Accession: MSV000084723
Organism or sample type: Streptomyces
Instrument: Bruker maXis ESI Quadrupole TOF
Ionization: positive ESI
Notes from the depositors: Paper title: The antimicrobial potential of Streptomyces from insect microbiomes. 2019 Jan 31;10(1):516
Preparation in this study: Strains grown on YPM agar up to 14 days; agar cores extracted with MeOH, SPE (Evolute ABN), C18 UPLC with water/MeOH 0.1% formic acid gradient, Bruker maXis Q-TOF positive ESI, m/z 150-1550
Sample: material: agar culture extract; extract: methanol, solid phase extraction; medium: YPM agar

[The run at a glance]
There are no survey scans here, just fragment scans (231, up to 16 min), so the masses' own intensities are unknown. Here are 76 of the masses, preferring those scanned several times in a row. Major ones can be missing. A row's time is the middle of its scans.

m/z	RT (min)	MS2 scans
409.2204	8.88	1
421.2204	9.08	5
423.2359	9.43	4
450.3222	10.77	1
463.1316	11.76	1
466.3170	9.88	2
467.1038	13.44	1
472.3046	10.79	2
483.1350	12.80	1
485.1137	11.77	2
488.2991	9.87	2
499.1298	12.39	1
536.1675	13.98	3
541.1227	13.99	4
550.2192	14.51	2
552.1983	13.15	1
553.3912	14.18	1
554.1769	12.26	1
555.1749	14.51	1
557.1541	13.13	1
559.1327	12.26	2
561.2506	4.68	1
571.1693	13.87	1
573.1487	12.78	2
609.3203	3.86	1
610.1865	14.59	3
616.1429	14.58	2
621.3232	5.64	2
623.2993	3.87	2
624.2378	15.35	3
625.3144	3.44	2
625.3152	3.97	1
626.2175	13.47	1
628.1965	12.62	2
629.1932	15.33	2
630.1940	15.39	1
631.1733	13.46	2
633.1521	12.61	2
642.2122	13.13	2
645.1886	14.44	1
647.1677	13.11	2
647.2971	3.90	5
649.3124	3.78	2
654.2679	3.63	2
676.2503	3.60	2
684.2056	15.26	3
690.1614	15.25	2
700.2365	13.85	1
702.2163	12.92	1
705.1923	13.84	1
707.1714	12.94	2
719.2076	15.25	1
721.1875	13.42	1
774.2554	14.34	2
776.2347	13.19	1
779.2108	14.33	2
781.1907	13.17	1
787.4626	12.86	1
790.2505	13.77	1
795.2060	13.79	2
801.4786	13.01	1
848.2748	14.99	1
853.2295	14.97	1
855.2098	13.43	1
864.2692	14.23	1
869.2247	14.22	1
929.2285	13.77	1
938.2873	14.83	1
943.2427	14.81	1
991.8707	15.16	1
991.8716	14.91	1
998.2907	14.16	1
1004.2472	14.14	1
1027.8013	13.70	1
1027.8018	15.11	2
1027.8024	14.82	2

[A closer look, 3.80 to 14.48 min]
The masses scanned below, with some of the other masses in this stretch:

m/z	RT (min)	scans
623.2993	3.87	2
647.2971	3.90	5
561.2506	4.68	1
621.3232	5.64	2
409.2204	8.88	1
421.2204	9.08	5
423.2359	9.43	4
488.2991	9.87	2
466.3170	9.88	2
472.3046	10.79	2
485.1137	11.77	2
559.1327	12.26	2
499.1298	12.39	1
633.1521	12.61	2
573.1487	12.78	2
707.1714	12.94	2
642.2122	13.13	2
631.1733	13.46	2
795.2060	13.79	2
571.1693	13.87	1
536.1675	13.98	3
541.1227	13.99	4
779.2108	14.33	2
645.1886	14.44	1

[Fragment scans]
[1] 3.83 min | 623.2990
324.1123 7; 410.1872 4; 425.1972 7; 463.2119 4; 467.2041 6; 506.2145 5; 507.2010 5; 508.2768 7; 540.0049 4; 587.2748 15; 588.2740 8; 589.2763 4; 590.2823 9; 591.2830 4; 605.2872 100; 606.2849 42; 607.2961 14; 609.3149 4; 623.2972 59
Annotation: Level 4: C35H41F3N4OS | [M+H]+.
Peak formulas, by exact mass:
  623.2972 = precursor
  606.2849 = C35H39F3N3OS+
  605.2872 = C35H40F3N4S+
  324.1123 = C21H14N3O+

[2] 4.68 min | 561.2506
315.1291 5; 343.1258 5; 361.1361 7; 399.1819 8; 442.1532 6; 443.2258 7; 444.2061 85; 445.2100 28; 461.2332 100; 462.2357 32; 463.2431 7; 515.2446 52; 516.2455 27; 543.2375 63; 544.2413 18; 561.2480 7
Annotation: Losses from the precursor: CH2O2 to 515.2446. Formula: undetermined. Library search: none.

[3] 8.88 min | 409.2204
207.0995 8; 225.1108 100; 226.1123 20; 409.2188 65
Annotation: C20H34NaO7+; most likely C20H34O7 as [M+Na]+. No structure assigned. Confidence 0.99. Likely class: Carboxylic acids and derivatives.
Peak formulas, by exact mass:
  409.2188 = precursor
  207.0995 = C10H16NaO3+
Chance of each structure for C20H34O7 [M+Na]+:
  0.21 CC(O)CC1CCC(C(C)C(=O)OC(C)CC2CCC(C(C)C(=O)O)O2)O1
  0.79 not listed

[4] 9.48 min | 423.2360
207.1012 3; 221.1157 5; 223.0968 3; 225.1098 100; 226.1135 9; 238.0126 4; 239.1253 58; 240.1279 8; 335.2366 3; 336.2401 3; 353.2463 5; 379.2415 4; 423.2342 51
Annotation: Tentative: Bonactin (C21H36O7, [M+Na]+), CCC(O)CC1CCC(C(C)C(=O)OC(C)CC2CCC(C(C)C(=O)O)O2)O1, or a close isomer. Belongs to Organic acids and derivatives / Carboxylic acids and derivatives.
Peak formulas, by exact mass:
  423.2342 = precursor
  239.1253 = C11H20NaO4+
  225.1098 = C10H18NaO4+

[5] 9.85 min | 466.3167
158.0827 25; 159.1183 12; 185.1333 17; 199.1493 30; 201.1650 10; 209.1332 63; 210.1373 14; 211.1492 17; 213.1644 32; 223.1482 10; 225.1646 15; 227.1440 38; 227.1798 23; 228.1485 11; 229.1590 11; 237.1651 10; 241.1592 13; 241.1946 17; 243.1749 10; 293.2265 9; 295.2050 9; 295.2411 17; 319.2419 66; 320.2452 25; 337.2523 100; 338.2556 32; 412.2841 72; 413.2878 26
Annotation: Tentative: glycocholic acid (C26H43NO6, [M+H]+), CC(CCC(=O)NCC(=O)O)C1CCC2C3C(O)CC4CC(O)CCC4(C)C3CC(O)C12C, or a close isomer. Class: Steroids and steroid derivatives.
Peak formulas, by exact mass:
  412.2841 = C26H38NO3+
  337.2523 = C24H33O+
  319.2419 = C24H31+
  243.1749 = C17H23O+
  241.1946 = C18H25+
  241.1592 = C17H21O+
  237.1651 = C18H21+
  229.1590 = C16H21O+
  227.1798 = C17H23+
  227.1440 = C16H19O+
  225.1646 = C17H21+
  223.1482 = C17H19+
  213.1644 = C16H21+
  211.1492 = C16H19+
  209.1332 = C16H17+
  201.1650 = C15H21+
  199.1493 = C15H19+
  185.1333 = C14H17+
  159.1183 = C12H15+
  158.0827 = C7H12NO3+

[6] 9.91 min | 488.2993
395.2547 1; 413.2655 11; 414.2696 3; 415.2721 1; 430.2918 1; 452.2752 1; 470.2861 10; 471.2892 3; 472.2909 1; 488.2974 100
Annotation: Appears at about the same time as scan 5, and the two masses fit one molecule, C26H43NO6, as [M+H]+ there and [M+Na]+ here. [M+Na]+ of C26H43NO6; probably glycocholic acid, CC(CCC(=O)NCC(=O)O)C1CCC2C3C(O)CC4CC(O)CCC4(C)C3CC(O)C12C or a near isomer. Confidence 0.81. Likely class: Steroids and steroid derivatives.
Peak formulas, by exact mass:
  488.2974 = precursor
  470.2861 = C26H41NNaO5+
  413.2655 = C24H38NaO4+
Chance of each structure for C26H43NO6 [M+Na]+:
  0.39 glycocholic acid, CC(CCC(=O)NCC(=O)O)C1CCC2C3C(O)CC4CC(O)CCC4(C)C3CC(O)C12C
  0.11 CC(CCC(=O)NCC(=O)O)C1CCC2C3CC(O)C4CC(O)CCC4(C)C3CC(O)C12C
  0.05 CC(CCC(=O)NCC(=O)O)C1CCC2C3(O)CCC4CC(O)CCC4(C)C3CC(O)C12C
  0.45 not listed

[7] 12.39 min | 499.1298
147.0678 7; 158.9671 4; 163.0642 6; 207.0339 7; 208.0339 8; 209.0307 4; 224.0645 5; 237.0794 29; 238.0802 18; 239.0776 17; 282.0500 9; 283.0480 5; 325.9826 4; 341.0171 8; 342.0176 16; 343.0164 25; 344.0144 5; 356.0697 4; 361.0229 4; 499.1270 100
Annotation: Reads as metal adduct ion. Confidence 0.62.

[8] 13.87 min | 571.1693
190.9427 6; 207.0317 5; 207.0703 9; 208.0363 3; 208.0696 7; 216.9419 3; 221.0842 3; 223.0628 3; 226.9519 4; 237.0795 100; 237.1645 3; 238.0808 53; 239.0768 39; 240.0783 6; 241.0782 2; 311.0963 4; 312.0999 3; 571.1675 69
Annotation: Tentative formulas, best first: C26H32N2NaO9S+ 0.11. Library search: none.

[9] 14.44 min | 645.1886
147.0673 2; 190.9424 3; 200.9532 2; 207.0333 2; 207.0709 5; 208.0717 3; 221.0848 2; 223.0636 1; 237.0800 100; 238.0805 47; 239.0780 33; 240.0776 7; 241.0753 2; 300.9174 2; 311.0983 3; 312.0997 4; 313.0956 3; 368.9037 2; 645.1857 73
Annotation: Tentative formulas, best first: C28H34N2NaO14+ 0.13. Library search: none.

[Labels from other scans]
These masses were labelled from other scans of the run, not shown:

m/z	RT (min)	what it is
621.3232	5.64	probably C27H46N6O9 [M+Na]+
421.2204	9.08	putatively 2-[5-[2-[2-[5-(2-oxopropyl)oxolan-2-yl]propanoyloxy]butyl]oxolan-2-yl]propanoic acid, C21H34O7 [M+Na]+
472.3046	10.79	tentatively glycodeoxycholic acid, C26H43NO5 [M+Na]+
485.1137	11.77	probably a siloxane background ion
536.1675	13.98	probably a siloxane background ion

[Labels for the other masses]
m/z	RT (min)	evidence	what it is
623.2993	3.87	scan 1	probably C35H41F3N4OS [M+H]+
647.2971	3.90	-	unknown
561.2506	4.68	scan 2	unknown
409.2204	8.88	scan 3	probably C20H34O7 [M+Na]+
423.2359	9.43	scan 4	tentatively Bonactin or an isomer, C21H36O7 [M+Na]+
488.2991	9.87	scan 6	likely glycocholic acid or an isomer, C26H43NO6 [M+Na]+
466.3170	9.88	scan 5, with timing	probably [M+H]+ of the molecule that gives 488.2991 (likely glycocholic acid or an isomer)
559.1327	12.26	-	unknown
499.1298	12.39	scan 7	probably a metal adduct ion
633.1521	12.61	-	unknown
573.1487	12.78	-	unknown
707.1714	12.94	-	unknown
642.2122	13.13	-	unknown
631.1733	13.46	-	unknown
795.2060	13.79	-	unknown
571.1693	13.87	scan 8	unknown
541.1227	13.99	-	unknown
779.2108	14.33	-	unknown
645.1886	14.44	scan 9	unknown

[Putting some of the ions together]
- At 9.87 min, 2 masses probably come from one molecule, likely glycocholic acid or an isomer (C26H43NO6): 488.2991 [M+Na]+ and 466.3170 [M+H]+.